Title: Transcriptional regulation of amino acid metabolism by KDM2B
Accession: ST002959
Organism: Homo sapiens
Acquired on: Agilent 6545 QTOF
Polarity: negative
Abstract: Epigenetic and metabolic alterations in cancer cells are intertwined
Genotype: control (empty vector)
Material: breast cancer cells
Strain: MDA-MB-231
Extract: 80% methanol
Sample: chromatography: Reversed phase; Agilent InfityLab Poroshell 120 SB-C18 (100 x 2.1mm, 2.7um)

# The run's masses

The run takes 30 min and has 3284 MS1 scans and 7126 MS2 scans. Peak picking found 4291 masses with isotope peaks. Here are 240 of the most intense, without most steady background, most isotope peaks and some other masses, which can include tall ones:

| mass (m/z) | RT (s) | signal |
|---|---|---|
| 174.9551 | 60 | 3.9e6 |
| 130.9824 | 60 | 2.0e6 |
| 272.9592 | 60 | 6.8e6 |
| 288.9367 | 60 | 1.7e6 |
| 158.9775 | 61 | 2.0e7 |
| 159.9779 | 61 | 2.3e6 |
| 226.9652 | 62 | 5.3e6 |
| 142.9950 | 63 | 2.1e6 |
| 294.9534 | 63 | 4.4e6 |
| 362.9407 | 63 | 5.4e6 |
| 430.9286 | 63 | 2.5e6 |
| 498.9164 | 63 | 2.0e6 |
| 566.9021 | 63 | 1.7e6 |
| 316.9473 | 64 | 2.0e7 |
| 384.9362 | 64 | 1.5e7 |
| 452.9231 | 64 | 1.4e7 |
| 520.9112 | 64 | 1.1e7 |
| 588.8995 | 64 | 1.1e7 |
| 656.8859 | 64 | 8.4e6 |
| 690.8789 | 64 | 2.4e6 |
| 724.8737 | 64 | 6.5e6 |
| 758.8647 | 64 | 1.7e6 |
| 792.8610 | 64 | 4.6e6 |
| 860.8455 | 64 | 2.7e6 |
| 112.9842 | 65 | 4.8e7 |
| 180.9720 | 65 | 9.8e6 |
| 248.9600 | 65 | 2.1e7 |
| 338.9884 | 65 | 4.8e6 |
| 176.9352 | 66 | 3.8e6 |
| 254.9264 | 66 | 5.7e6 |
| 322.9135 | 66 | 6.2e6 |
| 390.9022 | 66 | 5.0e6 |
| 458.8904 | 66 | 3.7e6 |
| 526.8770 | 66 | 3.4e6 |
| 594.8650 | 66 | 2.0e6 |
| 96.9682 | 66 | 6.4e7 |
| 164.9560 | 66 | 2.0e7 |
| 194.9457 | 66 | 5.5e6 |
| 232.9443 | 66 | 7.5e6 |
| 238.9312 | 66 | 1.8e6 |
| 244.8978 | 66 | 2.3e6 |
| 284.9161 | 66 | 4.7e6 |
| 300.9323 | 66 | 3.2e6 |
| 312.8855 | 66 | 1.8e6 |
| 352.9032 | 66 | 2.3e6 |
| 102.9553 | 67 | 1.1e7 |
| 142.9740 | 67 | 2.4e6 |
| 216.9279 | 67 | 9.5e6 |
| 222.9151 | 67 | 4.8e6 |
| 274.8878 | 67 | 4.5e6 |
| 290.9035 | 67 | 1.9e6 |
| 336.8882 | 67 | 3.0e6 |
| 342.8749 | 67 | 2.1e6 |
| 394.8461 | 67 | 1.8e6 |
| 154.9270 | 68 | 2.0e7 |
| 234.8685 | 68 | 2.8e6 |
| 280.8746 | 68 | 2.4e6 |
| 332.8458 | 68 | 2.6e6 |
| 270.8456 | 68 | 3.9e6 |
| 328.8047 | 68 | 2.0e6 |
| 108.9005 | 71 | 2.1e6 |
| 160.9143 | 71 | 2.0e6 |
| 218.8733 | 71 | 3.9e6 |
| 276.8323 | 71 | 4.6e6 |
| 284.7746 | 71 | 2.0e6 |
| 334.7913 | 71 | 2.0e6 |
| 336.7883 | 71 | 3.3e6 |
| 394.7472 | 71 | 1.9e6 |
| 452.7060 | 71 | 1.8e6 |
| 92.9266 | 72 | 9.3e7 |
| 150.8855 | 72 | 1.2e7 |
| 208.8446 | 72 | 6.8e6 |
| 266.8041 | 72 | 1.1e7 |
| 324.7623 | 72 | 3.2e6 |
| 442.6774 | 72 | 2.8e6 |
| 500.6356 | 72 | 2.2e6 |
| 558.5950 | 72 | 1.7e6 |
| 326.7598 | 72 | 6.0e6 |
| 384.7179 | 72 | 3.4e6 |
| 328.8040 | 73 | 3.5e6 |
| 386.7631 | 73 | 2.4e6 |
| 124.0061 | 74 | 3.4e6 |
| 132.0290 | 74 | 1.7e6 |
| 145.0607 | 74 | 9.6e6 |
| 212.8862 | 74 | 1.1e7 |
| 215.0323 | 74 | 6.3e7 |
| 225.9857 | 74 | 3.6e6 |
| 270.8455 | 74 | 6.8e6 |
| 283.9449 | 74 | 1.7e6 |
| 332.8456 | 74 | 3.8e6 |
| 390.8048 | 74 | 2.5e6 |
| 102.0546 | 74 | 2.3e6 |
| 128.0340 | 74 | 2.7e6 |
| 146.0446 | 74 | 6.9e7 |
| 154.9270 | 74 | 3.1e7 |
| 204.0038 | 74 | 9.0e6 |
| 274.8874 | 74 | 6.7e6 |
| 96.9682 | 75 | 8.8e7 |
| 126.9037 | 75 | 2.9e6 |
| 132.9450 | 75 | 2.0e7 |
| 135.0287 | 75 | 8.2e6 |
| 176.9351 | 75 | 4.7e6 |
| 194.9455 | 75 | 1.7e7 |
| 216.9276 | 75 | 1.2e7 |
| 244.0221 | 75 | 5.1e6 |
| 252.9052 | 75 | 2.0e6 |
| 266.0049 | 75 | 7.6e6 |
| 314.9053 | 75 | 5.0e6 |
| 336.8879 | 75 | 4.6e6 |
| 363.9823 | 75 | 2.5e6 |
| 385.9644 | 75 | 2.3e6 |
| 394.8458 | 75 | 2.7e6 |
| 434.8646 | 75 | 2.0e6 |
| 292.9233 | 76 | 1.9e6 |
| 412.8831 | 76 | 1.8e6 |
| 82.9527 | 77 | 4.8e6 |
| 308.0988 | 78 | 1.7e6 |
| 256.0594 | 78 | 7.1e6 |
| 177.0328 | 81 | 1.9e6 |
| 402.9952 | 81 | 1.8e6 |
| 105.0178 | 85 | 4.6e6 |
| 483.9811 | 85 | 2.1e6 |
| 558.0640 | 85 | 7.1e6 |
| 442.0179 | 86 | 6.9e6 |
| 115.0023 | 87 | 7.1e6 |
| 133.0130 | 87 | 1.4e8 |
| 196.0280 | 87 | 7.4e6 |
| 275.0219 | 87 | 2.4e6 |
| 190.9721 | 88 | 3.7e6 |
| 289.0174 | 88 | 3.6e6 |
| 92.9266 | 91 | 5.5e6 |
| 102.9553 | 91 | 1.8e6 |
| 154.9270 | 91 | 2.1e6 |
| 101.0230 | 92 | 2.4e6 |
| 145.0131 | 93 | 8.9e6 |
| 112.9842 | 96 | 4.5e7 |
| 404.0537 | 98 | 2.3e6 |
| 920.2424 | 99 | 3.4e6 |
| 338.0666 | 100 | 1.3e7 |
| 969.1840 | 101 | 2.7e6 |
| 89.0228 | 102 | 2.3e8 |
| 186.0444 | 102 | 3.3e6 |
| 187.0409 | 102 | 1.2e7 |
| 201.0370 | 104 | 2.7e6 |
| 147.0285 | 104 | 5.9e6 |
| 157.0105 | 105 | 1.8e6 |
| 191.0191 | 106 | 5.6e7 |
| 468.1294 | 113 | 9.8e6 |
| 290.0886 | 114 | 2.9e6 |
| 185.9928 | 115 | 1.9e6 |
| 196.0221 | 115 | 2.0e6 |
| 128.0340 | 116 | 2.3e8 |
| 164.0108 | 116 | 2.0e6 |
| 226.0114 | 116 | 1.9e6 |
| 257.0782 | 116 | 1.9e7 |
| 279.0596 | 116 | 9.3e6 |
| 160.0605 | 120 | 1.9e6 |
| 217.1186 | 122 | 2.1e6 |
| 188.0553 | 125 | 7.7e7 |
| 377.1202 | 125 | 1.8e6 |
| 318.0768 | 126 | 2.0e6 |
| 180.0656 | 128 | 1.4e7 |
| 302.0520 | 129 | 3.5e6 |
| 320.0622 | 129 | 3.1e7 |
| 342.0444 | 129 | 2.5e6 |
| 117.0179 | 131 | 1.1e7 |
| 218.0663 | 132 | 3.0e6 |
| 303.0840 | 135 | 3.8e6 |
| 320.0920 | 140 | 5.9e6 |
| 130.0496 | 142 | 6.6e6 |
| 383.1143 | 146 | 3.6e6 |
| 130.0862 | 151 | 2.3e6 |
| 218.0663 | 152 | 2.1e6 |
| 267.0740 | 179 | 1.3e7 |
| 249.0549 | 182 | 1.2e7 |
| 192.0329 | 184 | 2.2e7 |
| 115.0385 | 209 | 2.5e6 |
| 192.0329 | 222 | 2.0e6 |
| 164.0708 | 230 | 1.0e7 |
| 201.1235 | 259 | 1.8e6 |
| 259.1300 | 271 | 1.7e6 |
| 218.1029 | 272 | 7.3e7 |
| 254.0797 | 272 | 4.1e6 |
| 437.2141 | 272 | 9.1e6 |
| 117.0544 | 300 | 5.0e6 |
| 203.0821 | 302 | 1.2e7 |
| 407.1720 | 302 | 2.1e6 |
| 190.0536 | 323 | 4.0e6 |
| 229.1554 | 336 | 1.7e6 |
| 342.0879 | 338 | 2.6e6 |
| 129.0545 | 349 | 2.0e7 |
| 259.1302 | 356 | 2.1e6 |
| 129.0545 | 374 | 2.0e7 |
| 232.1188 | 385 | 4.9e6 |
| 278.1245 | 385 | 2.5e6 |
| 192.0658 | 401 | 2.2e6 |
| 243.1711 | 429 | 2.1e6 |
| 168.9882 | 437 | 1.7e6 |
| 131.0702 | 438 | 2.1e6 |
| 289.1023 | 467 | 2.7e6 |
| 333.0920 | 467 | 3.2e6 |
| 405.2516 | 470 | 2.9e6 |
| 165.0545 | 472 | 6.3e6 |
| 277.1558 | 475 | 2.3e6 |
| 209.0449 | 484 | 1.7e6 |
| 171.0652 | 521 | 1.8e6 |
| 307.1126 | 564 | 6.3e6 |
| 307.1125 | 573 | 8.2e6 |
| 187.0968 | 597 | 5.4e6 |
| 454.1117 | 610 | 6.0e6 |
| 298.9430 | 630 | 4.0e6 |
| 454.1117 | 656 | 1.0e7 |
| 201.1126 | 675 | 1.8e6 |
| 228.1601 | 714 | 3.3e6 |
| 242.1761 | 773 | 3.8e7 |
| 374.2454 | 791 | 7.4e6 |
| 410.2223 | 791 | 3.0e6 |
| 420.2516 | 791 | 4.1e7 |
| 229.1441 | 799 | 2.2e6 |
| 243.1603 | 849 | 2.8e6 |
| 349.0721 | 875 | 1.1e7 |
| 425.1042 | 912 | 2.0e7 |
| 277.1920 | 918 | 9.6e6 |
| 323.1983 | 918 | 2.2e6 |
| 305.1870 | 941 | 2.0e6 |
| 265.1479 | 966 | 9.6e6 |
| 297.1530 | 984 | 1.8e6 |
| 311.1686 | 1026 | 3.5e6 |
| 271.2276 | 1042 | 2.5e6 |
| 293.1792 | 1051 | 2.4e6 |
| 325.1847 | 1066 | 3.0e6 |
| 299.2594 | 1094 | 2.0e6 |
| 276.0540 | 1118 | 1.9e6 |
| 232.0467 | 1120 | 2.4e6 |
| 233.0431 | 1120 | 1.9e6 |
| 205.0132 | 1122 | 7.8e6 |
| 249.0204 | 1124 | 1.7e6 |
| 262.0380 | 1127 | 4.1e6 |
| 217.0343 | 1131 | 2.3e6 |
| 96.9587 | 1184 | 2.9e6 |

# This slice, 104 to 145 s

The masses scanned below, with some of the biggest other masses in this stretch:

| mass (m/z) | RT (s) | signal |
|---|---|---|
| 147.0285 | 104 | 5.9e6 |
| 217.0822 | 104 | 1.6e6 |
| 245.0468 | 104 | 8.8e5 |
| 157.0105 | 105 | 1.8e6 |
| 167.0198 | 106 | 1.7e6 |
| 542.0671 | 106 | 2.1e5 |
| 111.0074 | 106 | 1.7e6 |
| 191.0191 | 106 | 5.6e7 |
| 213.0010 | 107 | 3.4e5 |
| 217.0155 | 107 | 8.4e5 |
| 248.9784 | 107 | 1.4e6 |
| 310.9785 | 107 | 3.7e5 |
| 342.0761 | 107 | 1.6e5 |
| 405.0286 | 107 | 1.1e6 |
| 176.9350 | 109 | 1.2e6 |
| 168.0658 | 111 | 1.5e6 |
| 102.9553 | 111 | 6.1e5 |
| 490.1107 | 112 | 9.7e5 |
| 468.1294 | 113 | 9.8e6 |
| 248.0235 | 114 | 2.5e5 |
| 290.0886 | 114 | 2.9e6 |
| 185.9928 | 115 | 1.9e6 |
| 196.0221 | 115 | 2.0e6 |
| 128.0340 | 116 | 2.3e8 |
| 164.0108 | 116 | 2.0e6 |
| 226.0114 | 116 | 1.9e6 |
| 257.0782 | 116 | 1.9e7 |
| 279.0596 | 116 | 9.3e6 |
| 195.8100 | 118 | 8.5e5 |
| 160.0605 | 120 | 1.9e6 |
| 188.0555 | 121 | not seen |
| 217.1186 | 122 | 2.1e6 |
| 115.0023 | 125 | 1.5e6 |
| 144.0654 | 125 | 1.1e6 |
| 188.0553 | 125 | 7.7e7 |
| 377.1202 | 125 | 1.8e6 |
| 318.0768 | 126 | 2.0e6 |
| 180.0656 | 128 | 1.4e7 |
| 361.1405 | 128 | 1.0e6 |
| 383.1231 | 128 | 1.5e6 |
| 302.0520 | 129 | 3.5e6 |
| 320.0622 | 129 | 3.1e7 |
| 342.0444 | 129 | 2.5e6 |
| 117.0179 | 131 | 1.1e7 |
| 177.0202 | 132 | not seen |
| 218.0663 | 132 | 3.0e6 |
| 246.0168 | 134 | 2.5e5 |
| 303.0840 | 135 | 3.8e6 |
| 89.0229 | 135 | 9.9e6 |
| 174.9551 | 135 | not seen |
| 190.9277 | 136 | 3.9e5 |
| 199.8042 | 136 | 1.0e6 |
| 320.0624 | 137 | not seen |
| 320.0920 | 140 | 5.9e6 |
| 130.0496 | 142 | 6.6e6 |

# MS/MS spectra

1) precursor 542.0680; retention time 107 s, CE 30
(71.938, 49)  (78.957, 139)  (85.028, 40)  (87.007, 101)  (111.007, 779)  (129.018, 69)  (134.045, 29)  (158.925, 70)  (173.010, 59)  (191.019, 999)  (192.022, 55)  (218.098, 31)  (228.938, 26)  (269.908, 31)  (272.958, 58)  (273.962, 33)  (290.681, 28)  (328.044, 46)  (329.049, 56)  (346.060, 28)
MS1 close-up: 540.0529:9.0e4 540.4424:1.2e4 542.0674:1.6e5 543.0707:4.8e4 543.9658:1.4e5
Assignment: Formula: undetermined. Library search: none.

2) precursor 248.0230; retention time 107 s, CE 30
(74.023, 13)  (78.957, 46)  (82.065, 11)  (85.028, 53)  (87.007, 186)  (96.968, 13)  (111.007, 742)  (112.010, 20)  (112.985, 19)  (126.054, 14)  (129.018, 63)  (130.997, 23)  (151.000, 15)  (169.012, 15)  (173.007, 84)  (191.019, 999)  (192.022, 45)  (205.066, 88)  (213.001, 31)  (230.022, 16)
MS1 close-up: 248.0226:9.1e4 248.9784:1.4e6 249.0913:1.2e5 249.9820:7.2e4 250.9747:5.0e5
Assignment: Formula: undetermined. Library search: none.

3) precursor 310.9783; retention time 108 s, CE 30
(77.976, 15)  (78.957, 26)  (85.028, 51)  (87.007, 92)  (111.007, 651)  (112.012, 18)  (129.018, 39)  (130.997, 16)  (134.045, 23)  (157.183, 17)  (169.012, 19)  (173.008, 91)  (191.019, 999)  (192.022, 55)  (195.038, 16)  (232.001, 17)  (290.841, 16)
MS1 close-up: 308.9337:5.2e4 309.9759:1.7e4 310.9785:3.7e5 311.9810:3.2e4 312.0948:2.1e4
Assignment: Formula: undetermined. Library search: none.

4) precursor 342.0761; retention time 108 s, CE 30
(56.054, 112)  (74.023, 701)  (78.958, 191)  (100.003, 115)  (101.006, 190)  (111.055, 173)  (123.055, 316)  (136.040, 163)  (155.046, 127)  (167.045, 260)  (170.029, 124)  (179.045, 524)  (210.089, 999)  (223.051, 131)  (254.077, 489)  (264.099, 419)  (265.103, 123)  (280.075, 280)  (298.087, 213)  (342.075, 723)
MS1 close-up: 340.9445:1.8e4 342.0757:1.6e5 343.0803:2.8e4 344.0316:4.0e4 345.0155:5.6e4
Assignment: Formula: undetermined. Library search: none.

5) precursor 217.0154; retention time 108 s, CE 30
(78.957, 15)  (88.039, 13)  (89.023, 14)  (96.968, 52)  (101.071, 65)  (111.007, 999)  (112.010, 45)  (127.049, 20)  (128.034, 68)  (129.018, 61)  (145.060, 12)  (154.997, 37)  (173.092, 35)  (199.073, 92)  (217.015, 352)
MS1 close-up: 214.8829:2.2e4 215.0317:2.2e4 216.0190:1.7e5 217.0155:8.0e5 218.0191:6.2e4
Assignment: Formula: undetermined. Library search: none.

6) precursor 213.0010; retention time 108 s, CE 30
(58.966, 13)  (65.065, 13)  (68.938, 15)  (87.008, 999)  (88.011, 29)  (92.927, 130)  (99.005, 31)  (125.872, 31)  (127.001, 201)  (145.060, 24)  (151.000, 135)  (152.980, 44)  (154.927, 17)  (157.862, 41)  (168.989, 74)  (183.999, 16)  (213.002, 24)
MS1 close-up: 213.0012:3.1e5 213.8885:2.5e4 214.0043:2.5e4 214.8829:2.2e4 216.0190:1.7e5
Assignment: Best ion formula, uncertain: C6H6NaO7-. This ion alone may not settle the call.
Assigned peaks:
- 213.002 = precursor
- 152.980 = C4H2NaO5-
- 151.000 = C5H4NaO4-
- 127.001 = C3H4NaO4-
- 87.008 = C3H3O3-

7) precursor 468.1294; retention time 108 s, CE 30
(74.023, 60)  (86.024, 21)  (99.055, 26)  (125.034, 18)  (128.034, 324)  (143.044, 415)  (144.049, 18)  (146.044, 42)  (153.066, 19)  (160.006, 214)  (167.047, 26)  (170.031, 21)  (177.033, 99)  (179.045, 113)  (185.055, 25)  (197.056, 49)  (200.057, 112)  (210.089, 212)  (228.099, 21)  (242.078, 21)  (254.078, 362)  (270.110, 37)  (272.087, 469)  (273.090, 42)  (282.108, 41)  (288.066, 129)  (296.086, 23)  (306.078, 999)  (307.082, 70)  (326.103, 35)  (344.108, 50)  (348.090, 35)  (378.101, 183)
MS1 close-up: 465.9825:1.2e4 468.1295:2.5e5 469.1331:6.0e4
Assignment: Ion C16H26N3O11S-, likely [M-H]- of C16H27N3O11S; structure open. Class: Carboxylic acids and derivatives.
Assigned peaks:
- 378.101 = C14H20NO11-
- 306.078 = C15H16NO4S-
- 288.066 = C6H14N3O10-
- 272.087 = C10H14N3O6-
- 254.078 = C12H14O6-•
- 210.089 = C11H14O4-•
- 200.057 = C11H8N2O2-•
- 197.056 = C8H9N2O4-
- 179.045 = C8H7N2O3-
- 160.006 = C5H6NO3S-
- 146.044 = C5H8NO4-
- 143.044 = C5H7N2O3-
- 128.034 = C5H6NO3-
- 74.023 = C2H4NO2-

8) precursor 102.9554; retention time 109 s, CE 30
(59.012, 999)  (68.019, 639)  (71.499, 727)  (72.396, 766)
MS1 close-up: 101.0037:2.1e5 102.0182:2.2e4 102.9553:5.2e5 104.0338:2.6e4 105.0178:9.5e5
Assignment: Likely inorganic or metal-containing ion. This scan alone may not settle the call.

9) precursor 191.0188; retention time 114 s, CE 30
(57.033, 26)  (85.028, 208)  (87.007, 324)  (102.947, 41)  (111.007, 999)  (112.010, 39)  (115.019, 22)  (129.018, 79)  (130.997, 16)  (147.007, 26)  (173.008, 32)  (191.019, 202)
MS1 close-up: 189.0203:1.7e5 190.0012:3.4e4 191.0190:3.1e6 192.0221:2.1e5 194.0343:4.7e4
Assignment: [M-H]-, C6H8O7, O=C(O)CC(O)(CC(=O)O)C(=O)O, Citric acid [level 2]. Belongs to Organic acids and derivatives > Carboxylic acids and derivatives.
Assigned peaks:
- 191.019 = precursor
- 173.008 = C6H5O6-
- 130.997 = C4H3O5- from *C(O)(CC(=O)O)C(=O)O
- 129.018 = C5H5O4-
- 111.007 = C5H3O3-
- 87.007 = C3H3O3-
- 85.028 = C4H5O2-
- 57.033 = C3H5O-

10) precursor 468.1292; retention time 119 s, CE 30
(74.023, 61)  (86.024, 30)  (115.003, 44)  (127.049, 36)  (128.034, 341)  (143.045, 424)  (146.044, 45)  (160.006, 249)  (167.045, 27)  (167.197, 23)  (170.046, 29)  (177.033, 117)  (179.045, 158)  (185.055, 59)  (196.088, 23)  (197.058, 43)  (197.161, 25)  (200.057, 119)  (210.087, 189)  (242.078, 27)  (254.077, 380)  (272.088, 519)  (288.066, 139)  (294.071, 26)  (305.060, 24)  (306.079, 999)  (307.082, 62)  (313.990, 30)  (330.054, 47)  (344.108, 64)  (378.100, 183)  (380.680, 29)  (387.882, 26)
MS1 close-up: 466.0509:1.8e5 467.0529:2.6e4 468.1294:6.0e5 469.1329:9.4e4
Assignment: Ion C16H26N3O11S-, likely [M-H]- of C16H27N3O11S; structure open. Class: Carboxylic acids and derivatives.
Assigned peaks:
- 378.100 = C14H20NO11-
- 306.079 = C15H16NO4S-
- 288.066 = C6H14N3O10-
- 254.077 = C12H14O6-•
- 210.087 = C9H12N3O3-
- 185.055 = C7H9N2O4-
- 179.045 = C8H7N2O3-
- 160.006 = C5H6NO3S-
- 146.044 = C5H8NO4-
- 143.045 = C5H7N2O3-
- 128.034 = C5H6NO3-
- 115.003 = C4H3O4-
- 74.023 = C2H4NO2-

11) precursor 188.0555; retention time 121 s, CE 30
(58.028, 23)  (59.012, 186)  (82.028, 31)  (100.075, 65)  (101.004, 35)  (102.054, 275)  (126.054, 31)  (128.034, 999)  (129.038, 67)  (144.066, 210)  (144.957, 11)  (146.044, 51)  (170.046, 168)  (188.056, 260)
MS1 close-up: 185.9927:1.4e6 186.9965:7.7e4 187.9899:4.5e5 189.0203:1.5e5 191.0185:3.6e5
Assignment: Precursor loses C2H4O2 to 128.034, C3H2O3 to 102.054, C5H7NO3 to 59.012. Formula: undetermined. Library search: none.

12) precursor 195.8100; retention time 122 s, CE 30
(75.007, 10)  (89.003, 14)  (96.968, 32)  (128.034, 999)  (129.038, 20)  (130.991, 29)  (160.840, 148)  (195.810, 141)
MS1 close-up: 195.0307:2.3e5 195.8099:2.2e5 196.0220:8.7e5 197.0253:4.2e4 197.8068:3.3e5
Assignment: Likely inorganic or metal-containing ion. The spectrum may be mixed.

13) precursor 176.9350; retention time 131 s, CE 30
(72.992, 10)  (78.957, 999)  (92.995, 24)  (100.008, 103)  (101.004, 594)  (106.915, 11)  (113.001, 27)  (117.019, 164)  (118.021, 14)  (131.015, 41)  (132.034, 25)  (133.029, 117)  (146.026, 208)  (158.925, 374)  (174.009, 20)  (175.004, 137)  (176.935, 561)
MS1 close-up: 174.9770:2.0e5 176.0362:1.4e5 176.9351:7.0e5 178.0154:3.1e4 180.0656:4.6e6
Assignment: Precursor loses H3PO4 to 78.957. Formula: undetermined. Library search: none.

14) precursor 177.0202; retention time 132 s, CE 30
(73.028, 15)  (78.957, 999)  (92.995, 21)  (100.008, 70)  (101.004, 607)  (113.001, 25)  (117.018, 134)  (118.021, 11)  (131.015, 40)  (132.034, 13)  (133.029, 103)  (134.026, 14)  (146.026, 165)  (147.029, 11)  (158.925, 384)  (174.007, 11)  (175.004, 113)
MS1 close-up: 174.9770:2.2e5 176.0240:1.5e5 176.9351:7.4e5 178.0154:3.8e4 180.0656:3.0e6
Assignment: Precursor loses CO2 to 133.029. Formula: undetermined. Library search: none.

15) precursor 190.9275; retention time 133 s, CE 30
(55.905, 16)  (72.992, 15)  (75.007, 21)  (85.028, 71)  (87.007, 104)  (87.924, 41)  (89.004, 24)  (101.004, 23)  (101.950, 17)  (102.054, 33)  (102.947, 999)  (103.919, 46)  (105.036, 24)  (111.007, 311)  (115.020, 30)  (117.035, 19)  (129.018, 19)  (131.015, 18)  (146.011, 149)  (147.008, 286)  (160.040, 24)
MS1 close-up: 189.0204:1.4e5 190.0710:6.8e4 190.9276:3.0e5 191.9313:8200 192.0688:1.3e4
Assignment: Likely inorganic or metal-containing ion. This scan alone may not settle the call.

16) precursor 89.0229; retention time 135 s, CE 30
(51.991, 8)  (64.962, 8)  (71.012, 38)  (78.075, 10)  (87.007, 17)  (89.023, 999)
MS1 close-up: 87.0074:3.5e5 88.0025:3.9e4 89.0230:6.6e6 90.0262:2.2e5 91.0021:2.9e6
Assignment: Precursor loses H2O to 71.012. Formula: undetermined. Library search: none.

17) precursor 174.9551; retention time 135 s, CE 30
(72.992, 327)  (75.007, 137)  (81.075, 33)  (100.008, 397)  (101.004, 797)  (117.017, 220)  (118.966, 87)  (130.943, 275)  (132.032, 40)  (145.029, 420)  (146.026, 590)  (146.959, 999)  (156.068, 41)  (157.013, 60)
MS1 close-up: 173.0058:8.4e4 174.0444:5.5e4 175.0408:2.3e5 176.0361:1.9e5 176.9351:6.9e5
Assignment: Precursor loses CO to 146.959. Formula: undetermined. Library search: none.

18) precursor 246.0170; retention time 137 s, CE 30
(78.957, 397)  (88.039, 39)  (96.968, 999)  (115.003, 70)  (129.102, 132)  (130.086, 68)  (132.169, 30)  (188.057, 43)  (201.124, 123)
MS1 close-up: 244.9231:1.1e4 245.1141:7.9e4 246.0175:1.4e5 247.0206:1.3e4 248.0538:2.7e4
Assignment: Formula: undetermined. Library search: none.

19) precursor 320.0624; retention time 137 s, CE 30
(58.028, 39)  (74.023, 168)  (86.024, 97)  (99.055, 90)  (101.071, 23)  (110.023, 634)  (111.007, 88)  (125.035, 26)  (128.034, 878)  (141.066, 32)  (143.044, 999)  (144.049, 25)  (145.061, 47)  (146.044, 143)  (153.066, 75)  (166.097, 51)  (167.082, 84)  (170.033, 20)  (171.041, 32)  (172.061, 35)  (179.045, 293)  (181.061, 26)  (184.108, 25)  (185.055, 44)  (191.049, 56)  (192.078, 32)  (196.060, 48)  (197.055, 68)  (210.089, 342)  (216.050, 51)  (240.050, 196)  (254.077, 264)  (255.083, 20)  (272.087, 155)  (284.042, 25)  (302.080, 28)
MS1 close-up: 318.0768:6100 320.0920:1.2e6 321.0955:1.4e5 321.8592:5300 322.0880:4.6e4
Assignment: Ion C11H14NO10-, likely [M-H]- of C11H15NO10; structure open.

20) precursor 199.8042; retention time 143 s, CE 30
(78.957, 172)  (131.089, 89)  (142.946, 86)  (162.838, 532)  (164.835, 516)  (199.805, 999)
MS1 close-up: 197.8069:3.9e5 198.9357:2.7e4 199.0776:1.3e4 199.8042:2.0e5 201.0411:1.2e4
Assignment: Likely inorganic or metal-containing ion. This scan alone may not settle the call.

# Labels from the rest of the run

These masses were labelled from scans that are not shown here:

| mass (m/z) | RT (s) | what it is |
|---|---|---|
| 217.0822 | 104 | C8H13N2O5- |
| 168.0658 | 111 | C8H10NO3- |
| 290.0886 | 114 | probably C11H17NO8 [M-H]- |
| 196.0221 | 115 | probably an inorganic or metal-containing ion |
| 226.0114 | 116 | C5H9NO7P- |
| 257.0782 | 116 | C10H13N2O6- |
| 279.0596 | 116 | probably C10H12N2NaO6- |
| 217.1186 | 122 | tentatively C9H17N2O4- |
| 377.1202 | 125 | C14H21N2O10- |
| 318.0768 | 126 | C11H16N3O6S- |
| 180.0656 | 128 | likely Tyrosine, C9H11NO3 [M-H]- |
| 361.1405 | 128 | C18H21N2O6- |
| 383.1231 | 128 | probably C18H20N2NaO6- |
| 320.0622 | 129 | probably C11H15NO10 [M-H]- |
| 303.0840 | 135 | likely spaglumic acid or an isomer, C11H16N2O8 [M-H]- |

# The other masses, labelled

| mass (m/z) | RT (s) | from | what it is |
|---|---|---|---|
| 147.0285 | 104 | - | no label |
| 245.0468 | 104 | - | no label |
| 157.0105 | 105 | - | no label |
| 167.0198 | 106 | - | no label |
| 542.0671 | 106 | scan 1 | no label |
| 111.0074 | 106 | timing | probably an in-source fragment of the molecule that gives 191.0191 (putatively Citric acid) |
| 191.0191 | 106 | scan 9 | putatively Citric acid, C6H8O7 [M-H]- |
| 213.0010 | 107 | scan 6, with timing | probably [M+Na-2H]- of the molecule that gives 191.0191 (putatively Citric acid) |
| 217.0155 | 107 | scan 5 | no label |
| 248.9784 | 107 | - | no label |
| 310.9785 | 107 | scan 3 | no label |
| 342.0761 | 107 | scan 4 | no label |
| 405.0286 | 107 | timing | probably [2M+Na-2H]- of the molecule that gives 191.0191 (putatively Citric acid) |
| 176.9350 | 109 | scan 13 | no label |
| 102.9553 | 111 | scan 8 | probably an inorganic or metal-containing ion |
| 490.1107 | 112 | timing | probably [M+Na-2H]- of the molecule that gives 468.1294 (C16H27N3O11S) |
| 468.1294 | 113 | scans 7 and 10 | probably C16H27N3O11S [M-H]- |
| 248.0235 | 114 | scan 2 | no label |
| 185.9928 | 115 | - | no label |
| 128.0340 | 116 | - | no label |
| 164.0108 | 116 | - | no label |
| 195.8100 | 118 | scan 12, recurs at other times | probably an inorganic or metal-containing ion (perhaps background, or a peak's tail) |
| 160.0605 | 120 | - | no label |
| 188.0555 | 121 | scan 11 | no label |
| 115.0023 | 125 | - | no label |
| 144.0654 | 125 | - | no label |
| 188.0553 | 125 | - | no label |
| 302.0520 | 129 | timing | probably [M-H-H2O]- of the molecule that gives 320.0622 (C11H15NO10) |
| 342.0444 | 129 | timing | probably [M+Na-2H]- of the molecule that gives 320.0622 (C11H15NO10) |
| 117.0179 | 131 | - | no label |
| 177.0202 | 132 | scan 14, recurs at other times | no label (perhaps background, or a peak's tail) |
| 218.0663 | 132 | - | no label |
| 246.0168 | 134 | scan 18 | no label |
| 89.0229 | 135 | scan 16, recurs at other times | no label (perhaps background, or a peak's tail) |
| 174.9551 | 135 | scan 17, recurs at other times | no label (perhaps background, or a peak's tail) |
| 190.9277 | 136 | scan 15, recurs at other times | probably an inorganic or metal-containing ion (perhaps background, or a peak's tail) |
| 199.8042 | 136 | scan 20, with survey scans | probably an isotope peak of 197.8071 |
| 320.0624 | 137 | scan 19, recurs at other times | probably C11H15NO10 [M-H]- (not in the survey scan, so doubtful) (perhaps background, or a peak's tail) |
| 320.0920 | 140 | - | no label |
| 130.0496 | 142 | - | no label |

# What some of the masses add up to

- At 106 s, 4 masses probably come from one molecule, putatively Citric acid (C6H8O7): 191.0191 [M-H]-, 213.0010 [M+Na-2H]-, 405.0286 [2M+Na-2H]- and 111.0074 fragment.
- At 113 s, 2 masses probably come from one molecule, C16H27N3O11S: 468.1294 [M-H]- and 490.1107 [M+Na-2H]-.
- At 129 s, 3 masses probably come from one molecule, C11H15NO10: 320.0622 [M-H]-, 342.0444 [M+Na-2H]- and 302.0520 [M-H-H2O]-.